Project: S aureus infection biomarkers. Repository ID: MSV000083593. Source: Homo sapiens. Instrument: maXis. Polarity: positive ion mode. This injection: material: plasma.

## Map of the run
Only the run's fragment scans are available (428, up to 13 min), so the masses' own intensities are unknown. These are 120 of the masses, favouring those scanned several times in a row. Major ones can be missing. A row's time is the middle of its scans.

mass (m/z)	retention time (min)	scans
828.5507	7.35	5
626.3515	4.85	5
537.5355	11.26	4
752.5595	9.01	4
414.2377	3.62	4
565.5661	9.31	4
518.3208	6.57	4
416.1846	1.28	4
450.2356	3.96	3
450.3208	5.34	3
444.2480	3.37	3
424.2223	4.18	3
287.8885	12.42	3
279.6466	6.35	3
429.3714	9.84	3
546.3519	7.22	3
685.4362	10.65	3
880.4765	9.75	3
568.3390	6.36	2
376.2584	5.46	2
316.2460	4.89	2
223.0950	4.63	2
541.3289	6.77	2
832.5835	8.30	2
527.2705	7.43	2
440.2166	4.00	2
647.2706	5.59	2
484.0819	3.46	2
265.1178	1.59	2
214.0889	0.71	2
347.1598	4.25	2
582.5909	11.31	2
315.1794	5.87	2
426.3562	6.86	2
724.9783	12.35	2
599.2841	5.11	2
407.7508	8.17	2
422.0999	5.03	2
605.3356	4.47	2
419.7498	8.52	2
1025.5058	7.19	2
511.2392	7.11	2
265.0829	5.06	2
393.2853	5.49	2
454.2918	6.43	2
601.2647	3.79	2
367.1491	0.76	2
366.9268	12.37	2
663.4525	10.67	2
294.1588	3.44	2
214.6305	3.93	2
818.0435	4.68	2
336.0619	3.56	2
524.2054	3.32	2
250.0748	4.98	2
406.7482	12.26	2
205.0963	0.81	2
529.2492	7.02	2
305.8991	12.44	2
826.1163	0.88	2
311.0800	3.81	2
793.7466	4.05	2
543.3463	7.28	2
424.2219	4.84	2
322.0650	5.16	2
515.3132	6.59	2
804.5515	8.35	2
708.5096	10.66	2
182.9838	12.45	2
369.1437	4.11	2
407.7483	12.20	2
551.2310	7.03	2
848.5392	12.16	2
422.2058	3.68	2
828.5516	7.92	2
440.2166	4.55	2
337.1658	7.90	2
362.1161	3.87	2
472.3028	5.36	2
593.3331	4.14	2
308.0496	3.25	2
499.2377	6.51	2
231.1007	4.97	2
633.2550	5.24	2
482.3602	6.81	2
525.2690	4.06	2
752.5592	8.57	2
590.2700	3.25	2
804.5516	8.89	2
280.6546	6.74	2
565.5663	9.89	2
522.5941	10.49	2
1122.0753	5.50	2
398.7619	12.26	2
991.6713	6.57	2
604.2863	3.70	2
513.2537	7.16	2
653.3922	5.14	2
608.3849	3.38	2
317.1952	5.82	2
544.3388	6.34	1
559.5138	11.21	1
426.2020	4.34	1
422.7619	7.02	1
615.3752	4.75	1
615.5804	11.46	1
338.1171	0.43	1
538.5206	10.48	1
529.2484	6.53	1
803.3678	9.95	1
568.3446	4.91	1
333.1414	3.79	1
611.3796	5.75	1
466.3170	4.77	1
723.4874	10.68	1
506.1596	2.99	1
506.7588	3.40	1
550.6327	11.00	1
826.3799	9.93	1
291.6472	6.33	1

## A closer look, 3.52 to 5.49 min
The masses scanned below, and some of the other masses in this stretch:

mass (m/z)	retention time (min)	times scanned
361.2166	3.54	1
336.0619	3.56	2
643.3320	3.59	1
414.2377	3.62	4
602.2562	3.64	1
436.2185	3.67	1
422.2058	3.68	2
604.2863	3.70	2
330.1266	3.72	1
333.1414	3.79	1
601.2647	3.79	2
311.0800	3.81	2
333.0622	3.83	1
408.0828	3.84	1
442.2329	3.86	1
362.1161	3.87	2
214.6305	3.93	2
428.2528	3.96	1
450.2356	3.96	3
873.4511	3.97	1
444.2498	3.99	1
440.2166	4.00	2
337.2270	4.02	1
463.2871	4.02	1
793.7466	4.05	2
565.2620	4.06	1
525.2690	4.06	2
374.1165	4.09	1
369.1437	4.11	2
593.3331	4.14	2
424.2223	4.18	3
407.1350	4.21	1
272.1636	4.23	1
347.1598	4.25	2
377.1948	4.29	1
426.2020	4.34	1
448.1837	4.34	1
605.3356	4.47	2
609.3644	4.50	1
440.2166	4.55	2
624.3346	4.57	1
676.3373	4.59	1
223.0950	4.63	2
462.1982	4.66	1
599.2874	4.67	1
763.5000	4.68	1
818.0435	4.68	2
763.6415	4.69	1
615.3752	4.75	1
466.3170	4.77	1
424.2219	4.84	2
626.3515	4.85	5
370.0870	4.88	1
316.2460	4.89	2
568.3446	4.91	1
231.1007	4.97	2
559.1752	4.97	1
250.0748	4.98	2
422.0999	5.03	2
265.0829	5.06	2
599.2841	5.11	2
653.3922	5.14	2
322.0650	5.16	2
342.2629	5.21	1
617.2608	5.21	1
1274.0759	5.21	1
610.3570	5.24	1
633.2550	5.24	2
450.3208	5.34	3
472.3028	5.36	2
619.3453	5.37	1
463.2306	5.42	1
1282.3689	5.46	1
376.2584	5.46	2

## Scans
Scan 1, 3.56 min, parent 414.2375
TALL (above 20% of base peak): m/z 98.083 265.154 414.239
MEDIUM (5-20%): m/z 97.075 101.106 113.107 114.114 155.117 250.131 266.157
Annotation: [M+H]+ of C23H31N3O4: Cc1cccc(C)c1NC(=O)CN1CCN(CC(O)COc2ccccc2O)CC1, or an isomer much like it. Class: Phenol ethers.
Peaks:
- 97.075 = C5H9N2+
- 101.106 = C5H13N2+
- 113.107 = C6H13N2+
- 155.117 = C8H15N2O+
- 250.131 = C16H16N3+
- 265.154 = C14H21N2O3+
- 414.239 = precursor

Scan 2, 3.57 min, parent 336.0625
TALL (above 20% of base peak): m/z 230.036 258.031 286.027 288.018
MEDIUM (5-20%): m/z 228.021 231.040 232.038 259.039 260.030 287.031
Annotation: Tentatively COC(=O)c1c(C)nc(CO)c(C(=O)O)c1-c1ccccc1Cl (C16H14ClNO5, [M+H]+). Class: Benzene and substituted derivatives.
Peaks:
- 230.036 = C13H9ClNO+
- 258.031 = C14H9ClNO2+
- 259.039 = C14H10ClNO2+•
- 260.030 = C10H11ClNO5+
- 288.018 = C15H9ClO4+•
Possible structures for C16H14ClNO5 [M+H]+ (probability):
- COC(=O)c1c(C)nc(CO)c(C(=O)O)c1-c1ccccc1Cl (0.52)
- COC(=O)c1c(CO)nc(C)c(C(=O)O)c1-c1ccccc1Cl (in silico) (0.06)
- other (0.42)

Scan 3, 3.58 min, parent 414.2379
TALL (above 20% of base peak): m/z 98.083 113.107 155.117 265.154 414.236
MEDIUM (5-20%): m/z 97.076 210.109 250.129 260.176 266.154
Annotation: [M+H]+ of C23H31N3O4: Cc1cccc(C)c1NC(=O)CN1CCN(CC(O)COc2ccccc2O)CC1, or an isomer much like it. Class: Phenol ethers.
Peaks:
- 97.076 = C5H9N2+
- 113.107 = C6H13N2+
- 155.117 = C8H15N2O+
- 250.129 = C13H18N2O3+•
- 265.154 = C14H21N2O3+
- 414.236 = precursor

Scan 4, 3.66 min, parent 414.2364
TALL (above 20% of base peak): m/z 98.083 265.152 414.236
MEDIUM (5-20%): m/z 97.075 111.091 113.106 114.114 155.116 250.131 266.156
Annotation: [M+H]+ of C23H31N3O4: Cc1cccc(C)c1NC(=O)CN1CCN(CC(O)COc2ccccc2O)CC1, or an isomer much like it. Class: Phenol ethers.
Peaks:
- 97.075 = C5H9N2+
- 111.091 = C6H11N2+
- 113.106 = C6H13N2+
- 155.116 = C8H15N2O+
- 265.152 = C14H21N2O3+
- 414.236 = precursor

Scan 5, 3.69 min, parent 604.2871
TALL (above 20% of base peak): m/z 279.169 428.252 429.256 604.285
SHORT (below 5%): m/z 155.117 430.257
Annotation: Ion C30H42N3O10+, likely [M+H]+ of C30H41N3O10; structure open.
Peaks:
- 155.117 = C8H15N2O+
- 279.169 = C15H23N2O3+
- 428.252 = C24H34N3O4+
- 604.285 = precursor
Possible structures for C30H41N3O10 [M+H]+ (probability):
- COc1ccccc1OCC(CN1CCN(CC(=O)Nc2c(C)cccc2C)CC1)OC1OC(C(=O)O)C(O)C(O)C1O (in silico) (0.16)
- other (0.84)

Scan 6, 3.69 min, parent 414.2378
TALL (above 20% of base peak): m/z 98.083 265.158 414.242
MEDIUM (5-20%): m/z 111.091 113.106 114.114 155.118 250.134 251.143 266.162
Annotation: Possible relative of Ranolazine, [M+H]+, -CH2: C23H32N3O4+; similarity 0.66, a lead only. Candidate ion formulas, none certain: C23H32N3O4+, score 0.24. By mass alone: 113.106 C6H13N2+, 111.091 C6H11N2+.

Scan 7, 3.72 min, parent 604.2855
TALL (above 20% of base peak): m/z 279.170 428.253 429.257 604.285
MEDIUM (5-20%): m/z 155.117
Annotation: Ion C30H42N3O10+, likely [M+H]+ of C30H41N3O10; structure open.
Peaks:
- 155.117 = C8H15N2O+
- 279.170 = C15H23N2O3+
- 428.253 = C24H34N3O4+
- 604.285 = precursor
Possible structures for C30H41N3O10 [M+H]+ (probability):
- COc1ccccc1OCC(CN1CCN(CC(=O)Nc2c(C)cccc2C)CC1)OC1OC(C(=O)O)C(O)C(O)C1O (in silico) (0.16)
- other (0.84)

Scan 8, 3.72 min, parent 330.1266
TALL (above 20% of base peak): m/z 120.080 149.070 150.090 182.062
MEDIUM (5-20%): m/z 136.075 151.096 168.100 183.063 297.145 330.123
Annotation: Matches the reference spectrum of Ufiprazole. Formula C17H19N3O2S, ion [M+H]+, structure c1(C)c(CSc2nc3cc(OC)ccc3[nH]2)ncc(C)c1OC. Regioisomers cannot be ruled out by MS2. Compound class: Organoheterocyclic compounds / Benzimidazoles.
Peaks:
- 120.080 = C8H10N+
- 136.075 = C8H10NO+
- 149.070 = C8H9N2O+
- 150.090 = C9H12NO+
- 168.100 = C9H14NO2+
- 182.062 = C9H12NOS+
- 330.123 = precursor

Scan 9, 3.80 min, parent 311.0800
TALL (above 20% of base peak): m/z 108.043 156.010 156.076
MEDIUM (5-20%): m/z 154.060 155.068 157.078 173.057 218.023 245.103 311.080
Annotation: [M+H]+ of C12H14N4O4S, probably Sulfadimethoxine, COc1cc(NS(=O)(=O)c2ccc(N)cc2)nc(OC)n1. Class: Benzene and substituted derivatives.
Peaks:
- 108.043 = C6H6NO+
- 154.060 = C6H8N3O2+
- 156.010 = C6H6NO2S+
- 156.076 = C6H10N3O2+
- 173.057 = C9H7N3O+•
- 218.023 = C6H8N3O4S+
- 245.103 = C12H13N4O2+
- 311.080 = precursor
Possible structures for C12H14N4O4S [M+H]+ (probability):
- Sulfadimethoxine, COc1cc(NS(=O)(=O)c2ccc(N)cc2)nc(OC)n1 (0.78)
- sulphamoprine, COc1cc(OC)nc(NS(=O)(=O)c2ccc(N)cc2)n1 (0.09)
- Sulfadoxine, COc1ncnc(NS(=O)(=O)c2ccc(N)cc2)c1OC (0.05)
- other (0.08)

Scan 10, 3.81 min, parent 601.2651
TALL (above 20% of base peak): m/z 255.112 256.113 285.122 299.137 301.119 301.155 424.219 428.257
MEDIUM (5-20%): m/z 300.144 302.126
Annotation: Tentative composition C33H37N4O7+.
Peaks:
- 255.112 = C15H15N2O2+
- 285.122 = C16H17N2O3+
- 299.137 = C17H19N2O3+
- 300.144 = C17H20N2O3+•
- 302.126 = C19H16N3O+
- 424.219 = C24H30N3O4+
- 428.257 = C29H34NO2+

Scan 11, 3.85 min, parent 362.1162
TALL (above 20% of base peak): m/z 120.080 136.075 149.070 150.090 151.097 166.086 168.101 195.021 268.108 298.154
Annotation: Level 3: C17H19N3O4S | [M+H]+ | Omeprazole sulfone or isomer | c1cc(OC)cc2nc(S(=O)(=O)Cc3ncc(C)c(OC)c3C)[nH]c12. Compound class: Benzimidazoles.
Peaks:
- 120.080 = C8H10N+
- 136.075 = C8H10NO+
- 149.070 = C8H9N2O+
- 150.090 = C9H12NO+
- 166.086 = C9H12NO2+
- 168.101 = C9H14NO2+
- 298.154 = C17H20N3O2+

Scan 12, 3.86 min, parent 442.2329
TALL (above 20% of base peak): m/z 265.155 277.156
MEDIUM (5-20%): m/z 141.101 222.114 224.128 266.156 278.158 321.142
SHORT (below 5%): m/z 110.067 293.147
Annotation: Tentative composition C24H32N3O5+.
Peaks:
- 141.101 = C7H13N2O+
- 224.128 = C12H18NO3+
- 265.155 = C17H19N3+•
- 277.156 = C20H21O+
- 293.147 = C15H21N2O4+
- 321.142 = C16H21N2O5+
Possible structures for C24H31N3O5 [M+H]+ (probability):
- COc1ccccc1OCC(O)CN1C=CN(CC(=O)Nc2c(C)cccc2CO)CC1 (in silico) (0.09)
- Phebestin, CC(C)C(NC(=O)C(O)C(N)Cc1ccccc1)C(=O)NC(Cc1ccccc1)C(=O)O (0.07)
- other (0.84)

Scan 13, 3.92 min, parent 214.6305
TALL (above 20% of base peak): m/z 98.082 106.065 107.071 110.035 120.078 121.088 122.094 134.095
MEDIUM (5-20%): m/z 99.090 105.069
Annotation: Unassigned.

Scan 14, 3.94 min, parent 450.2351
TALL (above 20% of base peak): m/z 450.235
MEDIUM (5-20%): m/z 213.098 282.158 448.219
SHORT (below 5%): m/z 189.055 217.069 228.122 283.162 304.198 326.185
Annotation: Composition C24H33N3NaO4+; not identified further. Class: Phenol ethers. This ion alone may not settle the call.
Peaks:
- 189.055 = C12H8NNa+•
- 213.098 = C11H14N2NaO+
- 217.069 = C10H12NNaO3+•
- 228.122 = C11H18NO4+
- 282.158 = C17H20N3O+
- 304.198 = C15H27N3NaO2+
- 450.235 = precursor

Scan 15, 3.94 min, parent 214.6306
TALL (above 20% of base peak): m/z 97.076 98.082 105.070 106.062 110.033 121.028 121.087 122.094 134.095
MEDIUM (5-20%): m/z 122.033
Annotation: Not annotated.

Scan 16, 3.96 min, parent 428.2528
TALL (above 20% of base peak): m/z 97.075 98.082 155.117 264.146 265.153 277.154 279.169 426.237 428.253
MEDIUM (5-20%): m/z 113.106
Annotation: Tentative: Ranolazine (C24H33N3O4, [M+H]+), COc1ccccc1OCC(O)CN1CCN(CC(=O)Nc2c(C)cccc2C)CC1, or a close isomer. Compound class: Benzenoids / Phenol ethers.
Peaks:
- 97.075 = C5H9N2+
- 113.106 = C6H13N2+
- 155.117 = C8H15N2O+
- 264.146 = C17H18N3+
- 265.153 = C14H21N2O3+
- 279.169 = C15H23N2O3+
- 428.253 = precursor

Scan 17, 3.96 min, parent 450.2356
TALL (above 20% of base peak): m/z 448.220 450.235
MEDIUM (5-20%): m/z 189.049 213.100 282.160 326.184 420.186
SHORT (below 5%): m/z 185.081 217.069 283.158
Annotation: Appears at about the same time as scan 16, and together they fit one molecule, C24H33N3O4, as [M+H]+ there and [M+Na]+ here. The ion is then C24H33N3NaO4+.
Peaks:
- 185.081 = C10H12NNaO+•
- 189.049 = C7H8N3NaO2+•
- 213.100 = C13H13N2O+
- 217.069 = C10H12NNaO3+•
- 420.186 = C22H27N3NaO4+
- 450.235 = precursor

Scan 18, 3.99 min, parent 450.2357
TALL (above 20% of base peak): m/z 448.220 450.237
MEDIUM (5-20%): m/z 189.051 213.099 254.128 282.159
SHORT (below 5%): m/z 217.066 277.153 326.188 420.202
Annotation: Appears at about the same time as scan 16, and the two masses fit one molecule, C24H33N3O4, as [M+H]+ there and [M+Na]+ here. The ion is then C24H33N3NaO4+.
Peaks:
- 189.051 = C9H10NaO3+
- 213.099 = C11H14N2NaO+
- 254.128 = C15H16N3O+
- 282.159 = C17H20N3O+
- 326.188 = C22H25NNa+
- 450.237 = precursor

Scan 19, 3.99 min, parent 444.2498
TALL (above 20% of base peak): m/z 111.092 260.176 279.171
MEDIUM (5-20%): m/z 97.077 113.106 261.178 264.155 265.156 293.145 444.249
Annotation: Tentatively COc1ccccc1OCC(O)C[N+]1([O-])CCN(CC(=O)Nc2c(C)cccc2C)CC1 or a related isomer (C24H33N3O5, [M+H]+).
Peaks:
- 111.092 = C6H11N2+
- 113.106 = C6H13N2+
- 260.176 = C17H24O2+•
- 265.156 = C19H21O+
- 444.249 = precursor
Possible structures for C24H33N3O5 [M+H]+ (probability):
- COc1ccccc1OCC(O)C[N+]1([O-])CCN(CC(=O)Nc2c(C)cccc2C)CC1 (0.23)
- COc1ccccc1OCC(O)CN1CC[N+]([O-])(CC(=O)Nc2c(C)cccc2C)CC1 (0.03)
- other (0.74)

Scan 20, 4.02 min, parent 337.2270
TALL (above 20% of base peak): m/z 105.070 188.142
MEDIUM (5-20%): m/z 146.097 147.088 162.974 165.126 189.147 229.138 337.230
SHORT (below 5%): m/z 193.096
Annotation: Composition C22H29N2O+; not identified further. Class: Piperidines.
Peaks:
- 105.070 = C8H9+
- 165.126 = C11H17O+
- 188.142 = C13H18N+

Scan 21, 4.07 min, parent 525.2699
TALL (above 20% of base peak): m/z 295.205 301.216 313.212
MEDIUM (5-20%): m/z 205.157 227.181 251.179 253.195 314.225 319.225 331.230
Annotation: Ion C27H41O10+, likely [M+H]+ of C27H40O10; structure open. Class: Steroids and steroid derivatives.
Peaks:
- 205.157 = C14H21O+
- 251.179 = C19H23+
- 253.195 = C19H25+
- 295.205 = C21H27O+
- 301.216 = C20H29O2+
- 319.225 = C20H31O3+
Possible structures for C27H40O10 [M+H]+ (probability):
- CC12CC(=O)C3C(CCC4CC(O)CCC43C)C1CCC2C(=O)COC1OC(C(=O)O)C(O)C(O)C1O (0.08)
- CC12CC(=O)C3C(CCC4CC(OC5OC(C(=O)O)C(O)C(O)C5O)CCC43C)C1CCC2C(=O)CO (0.07)
- CC12CCC(=O)CC1CCC1C2CCC2(C)C1CCC2(O)C(=O)COC1OC(C(=O)O)C(O)C(O)C1O (in silico) (0.03)
- other (0.82)

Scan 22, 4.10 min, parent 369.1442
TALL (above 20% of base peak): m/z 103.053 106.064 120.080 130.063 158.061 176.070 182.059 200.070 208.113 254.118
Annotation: Ion C20H21N2O5+, likely [M+H]+ of C20H20N2O5; structure open. Class: Carboxylic acids and derivatives.
Peaks:
- 103.053 = C8H7+
- 106.064 = C7H8N+
- 120.080 = C8H10N+
- 130.063 = C9H8N+
- 176.070 = C10H10NO2+
- 182.059 = C12H8NO+
- 200.070 = C12H10NO2+
Possible structures for C20H20N2O5 [M+H]+ (probability):
- O=C(O)CC(N=Cc1ccccc1)C(=O)NC(Cc1ccccc1)C(=O)O (in silico) (0.13)
- O=C(O)CC1NC(c2ccccc2)N(C(Cc2ccccc2)C(=O)O)C1=O (in silico) (0.05)
- other (0.82)

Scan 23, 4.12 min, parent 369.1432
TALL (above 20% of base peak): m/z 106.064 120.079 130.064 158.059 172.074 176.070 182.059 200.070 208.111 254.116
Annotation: Ion C20H21N2O5+, likely [M+H]+ of C20H20N2O5; structure open. Class: Carboxylic acids and derivatives.
Peaks:
- 106.064 = C7H8N+
- 120.079 = C8H10N+
- 130.064 = C9H8N+
- 158.059 = C10H8NO+
- 172.074 = C11H10NO+
- 176.070 = C10H10NO2+
- 182.059 = C12H8NO+
- 200.070 = C12H10NO2+
- 208.111 = C15H14N+
- 254.116 = C16H16NO2+
Possible structures for C20H20N2O5 [M+H]+ (probability):
- O=C(O)CC(N=Cc1ccccc1)C(=O)NC(Cc1ccccc1)C(=O)O (in silico) (0.13)
- O=C(O)CC1NC(c2ccccc2)N(C(Cc2ccccc2)C(=O)O)C1=O (in silico) (0.05)
- other (0.82)

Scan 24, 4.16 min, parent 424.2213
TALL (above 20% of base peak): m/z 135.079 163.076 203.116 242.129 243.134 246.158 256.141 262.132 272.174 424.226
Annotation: Unassigned.

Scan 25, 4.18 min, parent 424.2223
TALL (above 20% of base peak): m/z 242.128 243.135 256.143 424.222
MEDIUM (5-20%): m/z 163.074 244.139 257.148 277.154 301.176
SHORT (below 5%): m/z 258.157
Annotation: Ion C24H30N3O4+, likely [M+H]+ of C24H29N3O4; structure open.
Peaks:
- 163.074 = C10H11O2+
- 242.128 = C14H16N3O+
- 243.135 = C16H19O2+
- 256.143 = C15H18N3O+
- 258.157 = C15H20N3O+
- 277.154 = C15H21N2O3+
- 424.222 = precursor

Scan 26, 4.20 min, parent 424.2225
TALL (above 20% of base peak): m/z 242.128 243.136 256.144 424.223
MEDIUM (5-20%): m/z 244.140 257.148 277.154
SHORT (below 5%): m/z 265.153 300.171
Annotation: Ion C24H30N3O4+, likely [M+H]+ of C24H29N3O4; structure open.
Peaks:
- 242.128 = C14H16N3O+
- 243.136 = C16H19O2+
- 256.144 = C15H18N3O+
- 265.153 = C14H21N2O3+
- 277.154 = C15H21N2O3+
- 300.171 = C22H22N+
- 424.223 = precursor

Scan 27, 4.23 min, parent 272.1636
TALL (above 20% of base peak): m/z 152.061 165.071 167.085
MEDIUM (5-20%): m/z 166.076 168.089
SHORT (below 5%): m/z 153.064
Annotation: Putatively Diphenhydramine-N-oxide (C17H21NO2, [M+H]+): C[N+](C)([O-])CCOC(c1ccccc1)c1ccccc1.
Peaks:
- 152.061 = C12H8+•
- 166.076 = C13H10+•
- 167.085 = C13H11+

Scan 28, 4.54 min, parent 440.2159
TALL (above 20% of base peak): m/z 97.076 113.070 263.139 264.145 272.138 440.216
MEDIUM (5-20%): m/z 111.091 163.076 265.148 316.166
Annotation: By mass alone: 113.070 C5H9N2O+, 111.091 C6H11N2+, 97.076 C5H9N2+.

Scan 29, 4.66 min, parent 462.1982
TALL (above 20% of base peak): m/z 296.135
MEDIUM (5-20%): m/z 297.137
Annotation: Tentative composition C24H29N3NaO5+.
Peaks:
- 296.135 = C15H19N3NaO2+

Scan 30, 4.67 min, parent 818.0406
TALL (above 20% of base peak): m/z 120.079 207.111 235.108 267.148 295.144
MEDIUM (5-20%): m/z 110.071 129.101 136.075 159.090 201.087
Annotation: By mass alone: 136.075 C8H10NO+, 120.079 C8H10N+.

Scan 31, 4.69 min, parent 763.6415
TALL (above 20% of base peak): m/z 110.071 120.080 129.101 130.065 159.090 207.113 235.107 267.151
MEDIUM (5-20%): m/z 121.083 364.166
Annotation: By mass alone: 130.065 C9H8N+, 120.080 C8H10N+.

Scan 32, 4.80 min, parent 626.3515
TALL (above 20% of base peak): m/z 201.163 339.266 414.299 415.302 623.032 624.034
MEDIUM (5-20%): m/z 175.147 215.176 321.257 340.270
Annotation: Ion C32H52NO11+, likely [M+H]+ of C32H51NO11; structure open. Class: Steroids and steroid derivatives.
Peaks:
- 175.147 = C13H19+
- 201.163 = C15H21+
- 321.257 = C24H33+
- 339.266 = C24H35O+
- 414.299 = C26H40NO3+
Possible structures for C32H51NO11 [M+H]+ (probability):
- Glycochenodeoxycholic acid 3-glucuronide, CC(CCC(=O)NCC(=O)O)C1CCC2C3C(O)CC4CC(OC5OC(C(=O)O)C(O)C(O)C5O)CCC4(C)C3CCC12C (0.23)
- CC(CCC(=O)NCC(=O)O)C1CCC2C3CCC4CC(OC5OC(C(=O)O)C(O)C(O)C5O)CCC4(C)C3CC(O)C12C (in silico) (0.08)
- other (0.69)

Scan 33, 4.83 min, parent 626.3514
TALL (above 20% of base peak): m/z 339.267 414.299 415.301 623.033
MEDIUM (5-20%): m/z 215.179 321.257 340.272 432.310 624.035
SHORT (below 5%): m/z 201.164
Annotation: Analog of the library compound (CC(CCC(=O)O)C1CCC2C3CCC4CC(OC5OC(C(=O)O)C(O)C(O)C5O)CCC4(C)C3CC(O)C12C); mass difference +57.0215, +C2H3NO. Formula C32H51NO11, [M+H]+. The scaffold is a hypothesis.
Peaks:
- 215.179 = C16H23+
- 321.257 = C24H33+
- 339.267 = C24H35O+
- 414.299 = C26H40NO3+

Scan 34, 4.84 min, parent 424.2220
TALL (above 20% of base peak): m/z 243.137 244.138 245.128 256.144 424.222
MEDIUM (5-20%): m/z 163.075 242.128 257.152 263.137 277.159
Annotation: Ion C24H30N3O4+, likely [M+H]+ of C24H29N3O4; structure open.
Peaks:
- 163.075 = C10H11O2+
- 242.128 = C14H16N3O+
- 243.137 = C16H19O2+
- 245.128 = C14H17N2O2+
- 256.144 = C15H18N3O+
- 257.152 = C17H21O2+
- 263.137 = C14H19N2O3+
- 424.222 = precursor

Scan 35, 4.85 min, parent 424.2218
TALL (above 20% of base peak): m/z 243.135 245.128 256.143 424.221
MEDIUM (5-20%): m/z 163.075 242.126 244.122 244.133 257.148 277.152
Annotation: Ion C24H30N3O4+, likely [M+H]+ of C24H29N3O4; structure open.
Peaks:
- 163.075 = C10H11O2+
- 242.126 = C14H16N3O+
- 243.135 = C16H19O2+
- 244.122 = C19H16+•
- 244.133 = C15H18NO2+
- 245.128 = C14H17N2O2+
- 256.143 = C15H18N3O+
- 277.152 = C15H21N2O3+
- 424.221 = precursor

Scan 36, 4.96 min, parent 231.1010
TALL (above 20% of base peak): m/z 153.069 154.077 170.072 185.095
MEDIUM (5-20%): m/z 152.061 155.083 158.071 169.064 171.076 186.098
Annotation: Ion C14H15O3+, likely [M+H]+ of C14H14O3; structure open. Class: Naphthalenes.
Peaks:
- 152.061 = C12H8+•
- 153.069 = C12H9+
- 154.077 = C12H10+•
- 158.071 = C11H10O+•
- 169.064 = C12H9O+
- 170.072 = C12H10O+•
- 185.095 = C13H13O+

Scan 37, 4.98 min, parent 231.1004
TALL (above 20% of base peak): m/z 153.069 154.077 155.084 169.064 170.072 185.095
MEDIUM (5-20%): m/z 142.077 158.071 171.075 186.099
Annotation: Ion C14H15O3+, likely [M+H]+ of C14H14O3; structure open. Class: Naphthalenes.
Peaks:
- 142.077 = C11H10+•
- 153.069 = C12H9+
- 154.077 = C12H10+•
- 155.084 = C12H11+
- 158.071 = C11H10O+•
- 169.064 = C12H9O+
- 170.072 = C12H10O+•
- 185.095 = C13H13O+

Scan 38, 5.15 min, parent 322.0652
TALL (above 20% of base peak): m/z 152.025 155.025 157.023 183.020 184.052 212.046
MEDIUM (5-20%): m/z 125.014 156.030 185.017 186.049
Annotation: [M+H]+ of Clopidogrel (C16H16ClNO2S); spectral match. N1(C(C(=O)OC)c2ccccc2Cl)CCc2sccc2C1. Belongs to Carboxylic acids and derivatives.
Peaks:
- 125.014 = C7H6Cl+ chlorobenzyl
- 152.025 = C8H7ClN+
- 155.025 = C8H8ClO+
- 183.020 = C9H8ClO2+
- 184.052 = C9H11ClNO+
- 185.017 = C9H10ClS+
- 186.049 = C12H10S+•
- 212.046 = C10H11ClNO2+

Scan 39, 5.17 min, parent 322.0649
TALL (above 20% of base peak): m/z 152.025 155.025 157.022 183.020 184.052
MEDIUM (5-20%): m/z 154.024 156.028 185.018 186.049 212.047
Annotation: C16H16ClNO2S, seen as [M+H]+. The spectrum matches Clopidogrel, COC(=O)C(c1ccccc1Cl)N1CCc2sccc2C1 (MSI level 2). Compound class: Organic acids and derivatives > Carboxylic acids and derivatives.
Peaks:
- 152.025 = C8H7ClN+
- 155.025 = C8H8ClO+
- 183.020 = C9H8ClO2+
- 184.052 = C9H11ClNO+
- 185.018 = C9H10ClS+
- 186.049 = C12H10S+•
- 212.047 = C10H11ClNO2+

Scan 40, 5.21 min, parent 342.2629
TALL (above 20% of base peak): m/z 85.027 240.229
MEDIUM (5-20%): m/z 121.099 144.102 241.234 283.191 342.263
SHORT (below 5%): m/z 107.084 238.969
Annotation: Composition C19H36NO4+; not identified further. Class: Fatty Acyls.
Peaks:
- 85.027 = C4H5O2+
- 107.084 = C8H11+
- 240.229 = C15H30NO+
- 342.263 = precursor

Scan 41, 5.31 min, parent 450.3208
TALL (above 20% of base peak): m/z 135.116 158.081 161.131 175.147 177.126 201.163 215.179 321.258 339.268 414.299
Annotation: Level 3: C26H43NO5 | [M+H]+ | Glycoursodeoxycholic acid or isomer | C12CC(O)CCC1(C)C1CCC3(C)C(C(C)CCC(=O)NCC(=O)O)CCC3C1C(O)C2 Ambiguous: glycodeoxycholic acid (CC(CCC(=O)NCC(=O)O)C1CCC2C3CCC4CC(O)CCC4(C)C3CC(O)C12C) fits too. (Lipids and lipid-like molecules > Steroids and steroid derivatives).
Peaks:
- 135.116 = C10H15+
- 158.081 = C7H12NO3+
- 161.131 = C12H17+
- 175.147 = C13H19+
- 177.126 = C12H17O+
- 201.163 = C15H21+
- 215.179 = C16H23+
- 321.258 = C24H33+
- 339.268 = C24H35O+
- 414.299 = C26H40NO3+

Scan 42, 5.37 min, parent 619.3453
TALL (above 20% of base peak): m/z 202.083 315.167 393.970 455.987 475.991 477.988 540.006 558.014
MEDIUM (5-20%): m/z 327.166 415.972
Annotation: Tentative composition C32H52NaO10+. This ion alone may not settle the call. Much of the strong signal is not assigned to this ion.

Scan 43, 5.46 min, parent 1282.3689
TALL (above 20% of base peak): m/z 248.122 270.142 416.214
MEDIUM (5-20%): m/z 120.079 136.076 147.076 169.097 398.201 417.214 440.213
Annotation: By mass alone: 120.079 C8H10N+.

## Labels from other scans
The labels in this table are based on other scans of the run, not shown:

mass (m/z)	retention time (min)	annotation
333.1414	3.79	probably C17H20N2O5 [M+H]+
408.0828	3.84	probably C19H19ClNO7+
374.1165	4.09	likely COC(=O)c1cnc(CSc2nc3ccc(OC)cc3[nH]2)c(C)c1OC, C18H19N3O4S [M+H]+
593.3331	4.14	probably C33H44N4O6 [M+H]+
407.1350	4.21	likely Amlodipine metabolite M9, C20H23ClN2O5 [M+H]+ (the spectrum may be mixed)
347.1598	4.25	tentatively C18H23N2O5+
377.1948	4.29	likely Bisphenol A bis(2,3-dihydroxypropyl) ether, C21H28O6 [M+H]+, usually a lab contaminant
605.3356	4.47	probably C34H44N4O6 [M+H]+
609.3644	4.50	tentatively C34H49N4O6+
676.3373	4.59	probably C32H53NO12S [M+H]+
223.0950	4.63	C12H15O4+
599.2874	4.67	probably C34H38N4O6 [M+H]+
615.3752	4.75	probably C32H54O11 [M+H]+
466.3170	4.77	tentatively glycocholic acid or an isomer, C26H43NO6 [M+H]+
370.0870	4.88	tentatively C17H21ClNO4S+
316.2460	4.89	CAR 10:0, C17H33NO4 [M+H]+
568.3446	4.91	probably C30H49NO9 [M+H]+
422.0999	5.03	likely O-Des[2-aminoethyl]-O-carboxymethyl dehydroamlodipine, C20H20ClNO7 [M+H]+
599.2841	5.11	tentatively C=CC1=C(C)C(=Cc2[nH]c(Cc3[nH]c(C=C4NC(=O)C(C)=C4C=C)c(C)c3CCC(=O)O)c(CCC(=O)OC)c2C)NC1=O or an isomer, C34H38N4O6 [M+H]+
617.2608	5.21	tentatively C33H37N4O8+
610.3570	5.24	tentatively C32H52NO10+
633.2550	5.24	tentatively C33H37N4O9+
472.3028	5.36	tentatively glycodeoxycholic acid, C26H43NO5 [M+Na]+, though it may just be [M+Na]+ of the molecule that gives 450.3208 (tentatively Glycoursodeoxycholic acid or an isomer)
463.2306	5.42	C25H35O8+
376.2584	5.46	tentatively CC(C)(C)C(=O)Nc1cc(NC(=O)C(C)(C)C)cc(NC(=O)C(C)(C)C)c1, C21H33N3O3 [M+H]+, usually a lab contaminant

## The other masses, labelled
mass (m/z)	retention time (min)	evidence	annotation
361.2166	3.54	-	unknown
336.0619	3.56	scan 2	tentatively COC(=O)c1c(C)nc(CO)c(C(=O)O)c1-c1ccccc1Cl, C16H14ClNO5 [M+H]+
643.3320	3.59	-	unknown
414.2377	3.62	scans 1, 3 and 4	Cc1cccc(C)c1NC(=O)CN1CCN(CC(O)COc2ccccc2O)CC1 or an isomer, C23H31N3O4 [M+H]+
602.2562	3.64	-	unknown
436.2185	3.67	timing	probably [M+Na]+ of the molecule that gives 414.2377 (C23H31N3O4)
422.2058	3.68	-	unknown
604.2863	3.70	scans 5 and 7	probably C30H41N3O10 [M+H]+
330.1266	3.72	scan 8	putatively Ufiprazole, C17H19N3O2S [M+H]+
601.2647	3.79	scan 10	tentatively C33H37N4O7+
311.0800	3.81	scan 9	likely Sulfadimethoxine, C12H14N4O4S [M+H]+, often an added standard
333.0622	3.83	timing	probably [M+Na]+ of the molecule that gives 311.0800 (likely Sulfadimethoxine), often an added standard
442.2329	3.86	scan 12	tentatively C24H32N3O5+
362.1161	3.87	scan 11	tentatively Omeprazole sulfone or an isomer, C17H19N3O4S [M+H]+
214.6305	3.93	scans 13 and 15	unknown
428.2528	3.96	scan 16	tentatively Ranolazine or an isomer, C24H33N3O4 [M+H]+
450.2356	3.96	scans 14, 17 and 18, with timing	probably [M+Na]+ of the molecule that gives 428.2528 (tentatively Ranolazine or an isomer)
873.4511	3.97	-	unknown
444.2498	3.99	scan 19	tentatively COc1ccccc1OCC(O)C[N+]1([O-])CCN(CC(=O)Nc2c(C)cccc2C)CC1 or an isomer, C24H33N3O5 [M+H]+
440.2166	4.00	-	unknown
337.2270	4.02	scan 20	C22H29N2O+
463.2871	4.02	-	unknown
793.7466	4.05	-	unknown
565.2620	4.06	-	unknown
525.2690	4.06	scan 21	probably C27H40O10 [M+H]+
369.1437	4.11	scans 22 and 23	probably C20H20N2O5 [M+H]+
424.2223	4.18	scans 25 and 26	probably C24H29N3O4 [M+H]+
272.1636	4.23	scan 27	putatively Diphenhydramine-N-oxide, C17H21NO2 [M+H]+
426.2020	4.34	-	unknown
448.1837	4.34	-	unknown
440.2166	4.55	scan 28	unknown
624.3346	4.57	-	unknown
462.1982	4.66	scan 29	tentatively C24H29N3NaO5+
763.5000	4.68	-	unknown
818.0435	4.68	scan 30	unknown
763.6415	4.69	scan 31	unknown
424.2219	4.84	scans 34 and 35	probably C24H29N3O4 [M+H]+
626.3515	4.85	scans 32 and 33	probably C32H51NO11 [M+H]+
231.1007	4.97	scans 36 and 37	probably C14H14O3 [M+H]+
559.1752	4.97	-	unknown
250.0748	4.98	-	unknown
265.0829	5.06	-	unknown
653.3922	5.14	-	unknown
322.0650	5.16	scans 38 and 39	putatively Clopidogrel, C16H16ClNO2S [M+H]+
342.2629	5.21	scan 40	C19H36NO4+
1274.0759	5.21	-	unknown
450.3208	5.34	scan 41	tentatively Glycoursodeoxycholic acid or an isomer, C26H43NO5 [M+H]+
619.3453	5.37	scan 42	tentatively C32H52NaO10+ (the spectrum may be mixed)
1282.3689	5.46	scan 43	unknown

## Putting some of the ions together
- At 3.62 min, 2 masses probably come from one molecule, Cc1cccc(C)c1NC(=O)CN1CCN(CC(O)COc2ccccc2O)CC1 or an isomer (C23H31N3O4): 414.2377 [M+H]+ and 436.2185 [M+Na]+.
- At 3.81 min, 2 masses probably come from one molecule, likely Sulfadimethoxine (C12H14N4O4S), often an added standard: 311.0800 [M+H]+ and 333.0622 [M+Na]+.
- At 3.96 min, 2 masses probably come from one molecule, tentatively Ranolazine or an isomer (C24H33N3O4): 428.2528 [M+H]+ and 450.2356 [M+Na]+.